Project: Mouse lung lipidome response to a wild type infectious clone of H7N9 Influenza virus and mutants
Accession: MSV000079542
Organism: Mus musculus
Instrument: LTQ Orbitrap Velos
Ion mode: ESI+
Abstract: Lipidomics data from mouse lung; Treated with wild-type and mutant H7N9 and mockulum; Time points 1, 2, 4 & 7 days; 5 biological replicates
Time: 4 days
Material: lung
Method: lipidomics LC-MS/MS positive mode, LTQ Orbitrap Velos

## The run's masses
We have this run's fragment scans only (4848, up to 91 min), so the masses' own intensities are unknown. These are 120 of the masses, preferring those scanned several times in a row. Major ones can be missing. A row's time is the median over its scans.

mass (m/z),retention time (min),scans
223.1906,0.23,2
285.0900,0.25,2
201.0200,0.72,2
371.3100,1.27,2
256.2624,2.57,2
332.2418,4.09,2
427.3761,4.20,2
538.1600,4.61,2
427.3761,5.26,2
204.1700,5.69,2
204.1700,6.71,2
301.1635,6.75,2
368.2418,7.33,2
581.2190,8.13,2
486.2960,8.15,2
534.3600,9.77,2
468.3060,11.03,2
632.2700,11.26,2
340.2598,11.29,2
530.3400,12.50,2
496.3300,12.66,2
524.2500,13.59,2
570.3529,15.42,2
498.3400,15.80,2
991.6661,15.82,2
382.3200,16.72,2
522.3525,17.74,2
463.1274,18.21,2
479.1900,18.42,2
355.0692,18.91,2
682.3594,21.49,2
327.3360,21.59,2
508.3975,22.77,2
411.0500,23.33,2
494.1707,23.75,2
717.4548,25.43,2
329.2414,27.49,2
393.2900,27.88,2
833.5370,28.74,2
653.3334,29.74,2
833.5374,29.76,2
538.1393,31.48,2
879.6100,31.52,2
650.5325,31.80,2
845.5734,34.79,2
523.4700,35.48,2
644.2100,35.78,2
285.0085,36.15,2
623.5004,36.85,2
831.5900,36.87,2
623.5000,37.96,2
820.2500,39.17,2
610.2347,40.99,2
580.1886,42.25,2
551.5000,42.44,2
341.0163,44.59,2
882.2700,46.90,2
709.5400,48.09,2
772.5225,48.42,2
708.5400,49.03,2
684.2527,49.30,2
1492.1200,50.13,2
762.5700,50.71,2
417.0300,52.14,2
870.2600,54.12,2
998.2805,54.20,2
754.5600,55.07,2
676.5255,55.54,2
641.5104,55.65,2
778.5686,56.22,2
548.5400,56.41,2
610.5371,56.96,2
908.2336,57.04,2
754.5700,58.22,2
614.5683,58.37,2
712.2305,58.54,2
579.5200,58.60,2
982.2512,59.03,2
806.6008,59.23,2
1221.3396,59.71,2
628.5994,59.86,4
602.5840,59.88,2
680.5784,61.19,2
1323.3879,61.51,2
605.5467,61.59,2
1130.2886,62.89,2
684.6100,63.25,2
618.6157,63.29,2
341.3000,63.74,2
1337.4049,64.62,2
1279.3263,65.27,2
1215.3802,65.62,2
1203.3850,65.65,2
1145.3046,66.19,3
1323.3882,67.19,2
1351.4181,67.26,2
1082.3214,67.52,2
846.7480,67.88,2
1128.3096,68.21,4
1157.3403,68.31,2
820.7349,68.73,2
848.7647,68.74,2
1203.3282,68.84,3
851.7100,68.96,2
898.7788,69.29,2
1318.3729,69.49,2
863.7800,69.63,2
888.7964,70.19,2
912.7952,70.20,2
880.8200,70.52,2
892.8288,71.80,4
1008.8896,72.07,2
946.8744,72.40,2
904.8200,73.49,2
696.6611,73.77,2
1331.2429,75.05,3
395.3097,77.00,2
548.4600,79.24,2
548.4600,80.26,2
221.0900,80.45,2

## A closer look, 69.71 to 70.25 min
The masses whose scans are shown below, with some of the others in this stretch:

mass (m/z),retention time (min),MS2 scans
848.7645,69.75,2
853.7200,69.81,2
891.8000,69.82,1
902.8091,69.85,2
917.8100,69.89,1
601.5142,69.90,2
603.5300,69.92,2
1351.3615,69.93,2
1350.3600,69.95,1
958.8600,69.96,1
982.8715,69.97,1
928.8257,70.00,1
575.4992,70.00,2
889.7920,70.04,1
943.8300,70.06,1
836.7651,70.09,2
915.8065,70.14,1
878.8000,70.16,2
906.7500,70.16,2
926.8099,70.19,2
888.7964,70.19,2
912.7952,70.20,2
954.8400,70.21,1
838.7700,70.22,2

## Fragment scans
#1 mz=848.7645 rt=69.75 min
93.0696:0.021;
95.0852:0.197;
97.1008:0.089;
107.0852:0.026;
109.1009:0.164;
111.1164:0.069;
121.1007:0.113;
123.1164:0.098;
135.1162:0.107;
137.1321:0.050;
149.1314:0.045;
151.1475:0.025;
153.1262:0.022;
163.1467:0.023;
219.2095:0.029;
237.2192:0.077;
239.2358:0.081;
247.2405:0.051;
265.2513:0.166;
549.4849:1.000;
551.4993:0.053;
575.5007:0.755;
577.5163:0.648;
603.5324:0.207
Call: triacylglycerol; TG 50:2; C53H98O6; [M+NH4]+.
Fragment ions:
- 95.0852 C7H11+
- 97.1008 C7H13+
- 109.1009 C8H13+
- 111.1164 C8H15+
- 121.1007 C9H13+
- 123.1164 C9H15+
- 135.1162 C10H15+
- 137.1321 C10H17+
- 149.1314 C11H17+
- 239.2358 C16H31O+
- 247.2405 C18H31+
- 265.2513 C18H33O+
- 549.4849 C35H65O4+
- 551.4993 C35H67O4+
- 575.5007 C37H67O4+
- 577.5163 C37H69O4+
- 603.5324 C39H71O4+

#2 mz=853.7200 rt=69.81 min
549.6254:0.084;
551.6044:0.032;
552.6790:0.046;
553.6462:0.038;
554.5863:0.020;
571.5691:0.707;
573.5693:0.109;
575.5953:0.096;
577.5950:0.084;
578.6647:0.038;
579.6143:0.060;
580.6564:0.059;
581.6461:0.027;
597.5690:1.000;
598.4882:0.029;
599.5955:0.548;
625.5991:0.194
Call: Elutes with scan 1, and together they fit one molecule, C53H98O6, as [M+NH4]+ there and [M+Na]+ here. The ion is then C53H98NaO6+.

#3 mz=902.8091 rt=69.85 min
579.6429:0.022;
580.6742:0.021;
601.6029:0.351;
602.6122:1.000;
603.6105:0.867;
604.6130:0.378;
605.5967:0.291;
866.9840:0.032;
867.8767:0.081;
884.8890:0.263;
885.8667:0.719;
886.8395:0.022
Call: Best ion formula, uncertain: C57H108NO6+. A better scan would help confirm this.

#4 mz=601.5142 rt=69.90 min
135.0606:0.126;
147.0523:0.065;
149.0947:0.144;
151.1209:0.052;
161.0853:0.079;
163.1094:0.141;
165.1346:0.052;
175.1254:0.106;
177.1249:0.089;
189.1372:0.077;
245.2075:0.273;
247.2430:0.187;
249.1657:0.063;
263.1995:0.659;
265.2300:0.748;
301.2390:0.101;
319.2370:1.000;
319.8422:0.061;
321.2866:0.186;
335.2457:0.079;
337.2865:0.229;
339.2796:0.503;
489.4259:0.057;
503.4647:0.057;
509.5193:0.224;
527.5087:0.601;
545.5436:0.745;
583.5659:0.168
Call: Best ion formula, uncertain: C39H69O4+. A better scan would help confirm this. Much of the strong signal is not assigned to this ion.

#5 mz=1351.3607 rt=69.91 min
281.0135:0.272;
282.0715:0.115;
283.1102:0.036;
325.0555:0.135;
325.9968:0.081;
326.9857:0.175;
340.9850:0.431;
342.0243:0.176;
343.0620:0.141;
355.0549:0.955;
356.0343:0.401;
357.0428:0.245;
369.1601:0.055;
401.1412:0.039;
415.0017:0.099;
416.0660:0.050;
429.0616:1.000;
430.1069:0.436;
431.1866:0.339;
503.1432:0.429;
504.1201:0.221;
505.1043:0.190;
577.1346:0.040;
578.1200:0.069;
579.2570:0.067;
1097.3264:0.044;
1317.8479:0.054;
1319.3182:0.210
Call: Likely siloxane background ion. A better scan would help confirm this. (p = 0.93)

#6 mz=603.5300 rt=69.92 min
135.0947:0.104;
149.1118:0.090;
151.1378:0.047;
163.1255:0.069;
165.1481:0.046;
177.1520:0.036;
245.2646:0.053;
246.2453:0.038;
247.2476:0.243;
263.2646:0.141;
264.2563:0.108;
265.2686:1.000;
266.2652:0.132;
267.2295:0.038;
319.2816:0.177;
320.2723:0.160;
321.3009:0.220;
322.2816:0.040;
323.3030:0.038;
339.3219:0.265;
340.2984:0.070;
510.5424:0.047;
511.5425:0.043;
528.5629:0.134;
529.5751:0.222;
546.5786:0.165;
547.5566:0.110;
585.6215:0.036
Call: Ion formula C39H71O4+; adduct and structure open. A better scan would help confirm this. Much of the strong signal is not assigned to this ion.

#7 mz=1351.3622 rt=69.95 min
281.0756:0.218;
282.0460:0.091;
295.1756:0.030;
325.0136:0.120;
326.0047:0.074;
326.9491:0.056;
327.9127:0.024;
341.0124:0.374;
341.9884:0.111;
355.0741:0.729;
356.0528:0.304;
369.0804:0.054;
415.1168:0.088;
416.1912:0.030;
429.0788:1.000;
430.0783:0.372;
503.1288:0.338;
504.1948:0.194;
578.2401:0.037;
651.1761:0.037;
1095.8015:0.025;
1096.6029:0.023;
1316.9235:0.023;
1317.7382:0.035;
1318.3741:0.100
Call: Likely siloxane background ion. A better scan would help confirm this. (p = 0.93)

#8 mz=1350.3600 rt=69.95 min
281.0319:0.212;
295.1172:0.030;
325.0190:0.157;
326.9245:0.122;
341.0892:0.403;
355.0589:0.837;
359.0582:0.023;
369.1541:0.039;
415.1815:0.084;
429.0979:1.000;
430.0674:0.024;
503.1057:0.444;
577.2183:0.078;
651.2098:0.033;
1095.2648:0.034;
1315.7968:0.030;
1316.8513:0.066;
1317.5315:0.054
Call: Likely siloxane background ion. A better scan would help confirm this. (p = 0.93)

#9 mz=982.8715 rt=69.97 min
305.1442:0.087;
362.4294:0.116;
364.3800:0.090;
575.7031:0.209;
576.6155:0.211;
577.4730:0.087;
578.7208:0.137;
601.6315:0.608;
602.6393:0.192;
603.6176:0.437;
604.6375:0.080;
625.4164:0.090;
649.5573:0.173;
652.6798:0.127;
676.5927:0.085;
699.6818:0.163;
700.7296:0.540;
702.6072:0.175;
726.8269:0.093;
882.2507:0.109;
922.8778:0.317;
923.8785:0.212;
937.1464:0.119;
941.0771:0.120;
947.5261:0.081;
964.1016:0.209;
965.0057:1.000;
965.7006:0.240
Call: Best ion formula, uncertain: C63H116NO6+.

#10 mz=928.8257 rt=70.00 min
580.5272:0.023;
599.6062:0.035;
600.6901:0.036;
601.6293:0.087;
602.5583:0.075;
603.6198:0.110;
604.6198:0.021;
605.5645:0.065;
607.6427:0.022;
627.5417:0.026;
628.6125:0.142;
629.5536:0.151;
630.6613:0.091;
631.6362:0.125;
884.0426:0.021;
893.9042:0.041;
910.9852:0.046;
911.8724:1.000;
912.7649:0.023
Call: Best ion formula, uncertain: C59H110NO6+. Much of the strong signal is not assigned to this ion.

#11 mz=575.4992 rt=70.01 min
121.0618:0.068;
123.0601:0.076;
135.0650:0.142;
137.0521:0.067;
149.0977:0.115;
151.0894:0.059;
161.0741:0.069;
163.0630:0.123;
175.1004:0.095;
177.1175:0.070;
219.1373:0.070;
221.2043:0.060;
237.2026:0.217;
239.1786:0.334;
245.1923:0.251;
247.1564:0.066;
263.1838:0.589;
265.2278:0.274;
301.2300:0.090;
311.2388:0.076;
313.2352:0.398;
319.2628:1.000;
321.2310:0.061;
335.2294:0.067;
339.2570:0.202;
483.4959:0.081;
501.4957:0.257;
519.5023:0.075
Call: Best ion formula, uncertain: C37H67O4+.

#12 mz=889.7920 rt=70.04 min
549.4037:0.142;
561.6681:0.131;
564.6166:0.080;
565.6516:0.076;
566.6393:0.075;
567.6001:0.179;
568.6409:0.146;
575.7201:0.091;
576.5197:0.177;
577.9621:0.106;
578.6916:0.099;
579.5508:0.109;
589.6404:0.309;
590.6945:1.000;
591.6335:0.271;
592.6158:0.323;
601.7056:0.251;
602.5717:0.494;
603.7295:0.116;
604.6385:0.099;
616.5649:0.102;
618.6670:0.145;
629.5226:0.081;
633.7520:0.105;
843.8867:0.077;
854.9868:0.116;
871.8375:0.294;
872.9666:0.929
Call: Best ion formula, uncertain: C55H105N2O6+. This ion alone may not settle the call.

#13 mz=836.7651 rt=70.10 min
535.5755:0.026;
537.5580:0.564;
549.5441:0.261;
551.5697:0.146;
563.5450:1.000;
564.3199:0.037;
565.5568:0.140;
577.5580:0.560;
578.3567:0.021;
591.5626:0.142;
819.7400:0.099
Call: Ion formula C52H102NO6+; adduct and structure open. A better scan would help confirm this.

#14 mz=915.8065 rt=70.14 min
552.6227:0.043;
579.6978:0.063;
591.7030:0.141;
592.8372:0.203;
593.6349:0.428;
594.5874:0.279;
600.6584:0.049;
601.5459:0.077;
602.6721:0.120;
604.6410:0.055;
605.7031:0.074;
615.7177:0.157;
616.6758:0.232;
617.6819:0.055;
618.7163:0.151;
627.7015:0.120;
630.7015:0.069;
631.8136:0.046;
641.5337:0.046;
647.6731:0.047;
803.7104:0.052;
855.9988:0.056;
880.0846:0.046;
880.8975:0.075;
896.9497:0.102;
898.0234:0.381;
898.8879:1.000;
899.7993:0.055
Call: Best ion formula, uncertain: C57H107N2O6+. This ion alone may not settle the call.

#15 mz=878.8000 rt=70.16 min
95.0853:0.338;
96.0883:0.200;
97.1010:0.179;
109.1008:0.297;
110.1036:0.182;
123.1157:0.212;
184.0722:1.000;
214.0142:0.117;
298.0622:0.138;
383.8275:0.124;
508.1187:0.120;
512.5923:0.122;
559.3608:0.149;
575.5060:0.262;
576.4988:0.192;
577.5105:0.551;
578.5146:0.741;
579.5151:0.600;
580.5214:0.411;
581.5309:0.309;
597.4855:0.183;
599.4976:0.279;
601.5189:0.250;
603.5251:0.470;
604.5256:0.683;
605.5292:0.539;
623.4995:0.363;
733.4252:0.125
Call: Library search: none. No confident formula. Fragments with one fitting formula: 123.1157 C9H15+, 109.1008 C8H13+, 97.1010 C7H13+, 95.0853 C7H11+.

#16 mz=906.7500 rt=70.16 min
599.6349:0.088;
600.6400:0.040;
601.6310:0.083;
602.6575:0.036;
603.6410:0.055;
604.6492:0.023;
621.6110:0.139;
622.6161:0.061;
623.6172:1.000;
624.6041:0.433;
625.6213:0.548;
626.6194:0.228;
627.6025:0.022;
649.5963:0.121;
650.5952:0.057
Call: Best ion formula, uncertain: C58H100NO6+. (p = 0.76).
Fragment ions:
- 603.6410 C42H83O+
- 624.6041 C43H78NO+
- 626.6194 C43H80NO+

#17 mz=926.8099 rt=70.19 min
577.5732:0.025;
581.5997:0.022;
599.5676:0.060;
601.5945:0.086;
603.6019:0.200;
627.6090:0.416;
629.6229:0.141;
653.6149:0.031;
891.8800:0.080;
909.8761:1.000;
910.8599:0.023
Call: Ion formula C59H108NO6+; adduct and structure open. A better scan would help confirm this. Much of the strong signal is not assigned to this ion.

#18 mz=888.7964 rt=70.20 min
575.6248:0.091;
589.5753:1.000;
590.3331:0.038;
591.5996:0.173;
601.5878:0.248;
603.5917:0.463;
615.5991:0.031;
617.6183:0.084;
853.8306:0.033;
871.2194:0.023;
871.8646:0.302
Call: Best ion formula, uncertain: C56H106NO6+. (p = 0.79).
Fragment ions:
- 601.5878 C41H77O2+
- 617.6183 C42H81O2+

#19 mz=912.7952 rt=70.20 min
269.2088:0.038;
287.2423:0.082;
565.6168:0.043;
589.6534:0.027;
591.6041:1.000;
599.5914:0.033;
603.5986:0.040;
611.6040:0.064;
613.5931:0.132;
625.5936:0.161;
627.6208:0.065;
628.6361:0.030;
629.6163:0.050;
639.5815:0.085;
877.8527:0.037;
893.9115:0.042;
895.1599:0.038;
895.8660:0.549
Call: Likely formula C58H102O6 ([M+NH4]+, ion C58H106NO6+). (p = 0.92). Likely class: Glycerolipids. A better scan would help confirm this.
Fragment ions:
- 591.6041 C40H79O2+

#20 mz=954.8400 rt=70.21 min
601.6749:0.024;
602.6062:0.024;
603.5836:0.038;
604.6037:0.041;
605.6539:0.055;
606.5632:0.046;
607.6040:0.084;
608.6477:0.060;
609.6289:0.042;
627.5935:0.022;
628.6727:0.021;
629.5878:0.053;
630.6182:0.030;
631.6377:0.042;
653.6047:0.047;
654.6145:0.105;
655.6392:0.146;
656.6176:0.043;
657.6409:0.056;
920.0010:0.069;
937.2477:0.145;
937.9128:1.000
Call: Best ion formula, uncertain: C61H112NO6+. A better scan would help confirm this. Much of the strong signal is not assigned to this ion.

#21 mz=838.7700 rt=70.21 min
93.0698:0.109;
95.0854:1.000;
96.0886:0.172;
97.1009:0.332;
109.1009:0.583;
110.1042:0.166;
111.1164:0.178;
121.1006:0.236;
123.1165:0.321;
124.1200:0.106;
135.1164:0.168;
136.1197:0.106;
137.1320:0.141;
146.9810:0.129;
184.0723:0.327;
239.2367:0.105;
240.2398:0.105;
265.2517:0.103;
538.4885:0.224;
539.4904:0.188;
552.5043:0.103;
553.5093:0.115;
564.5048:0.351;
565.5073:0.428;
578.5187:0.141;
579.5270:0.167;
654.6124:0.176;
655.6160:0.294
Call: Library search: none. No confident formula. Fragments with one fitting formula: 137.1320 C10H17+, 135.1164 C10H15+, 123.1165 C9H15+, 121.1006 C9H13+, 111.1164 C8H15+, 109.1009 C8H13+, 97.1009 C7H13+, 95.0854 C7H11+, 93.0698 C7H9+.

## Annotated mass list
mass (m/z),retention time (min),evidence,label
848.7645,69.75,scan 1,"TG 50:2, C53H98O6 [M+NH4]+"
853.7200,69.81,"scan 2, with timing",probably [M+Na]+ of the molecule that gives 848.7645 (TG 50:2)
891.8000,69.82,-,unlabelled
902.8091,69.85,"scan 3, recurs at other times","tentatively C57H108NO6+ (perhaps background, or a peak's tail)"
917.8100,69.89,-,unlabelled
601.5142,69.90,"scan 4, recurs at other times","tentatively C39H69O4+ (the spectrum may be mixed) (perhaps background, or a peak's tail)"
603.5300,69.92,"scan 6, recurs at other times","probably C39H71O4+ (the spectrum may be mixed) (perhaps background, or a peak's tail)"
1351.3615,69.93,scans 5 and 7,probably a siloxane background ion
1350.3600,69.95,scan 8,probably a siloxane background ion
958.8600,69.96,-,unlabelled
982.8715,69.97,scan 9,tentatively C63H116NO6+
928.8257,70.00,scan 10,tentatively C59H110NO6+ (the spectrum may be mixed)
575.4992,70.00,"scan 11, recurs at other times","tentatively C37H67O4+ (perhaps background, or a peak's tail)"
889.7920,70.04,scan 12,tentatively C55H105N2O6+
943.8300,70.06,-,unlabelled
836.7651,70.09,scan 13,probably C52H102NO6+
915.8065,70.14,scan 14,tentatively C57H107N2O6+
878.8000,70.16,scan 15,unlabelled
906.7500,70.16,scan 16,tentatively C58H100NO6+
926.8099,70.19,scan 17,probably C59H108NO6+ (the spectrum may be mixed)
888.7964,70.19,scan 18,tentatively C56H106NO6+
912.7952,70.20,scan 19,probably C58H102O6 [M+NH4]+
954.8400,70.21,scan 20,tentatively C61H112NO6+ (the spectrum may be mixed)
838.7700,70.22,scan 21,unlabelled

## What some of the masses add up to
- At 69.75 min, 2 masses probably come from one molecule, TG 50:2 (C53H98O6): 848.7645 [M+NH4]+ and 853.7200 [M+Na]+.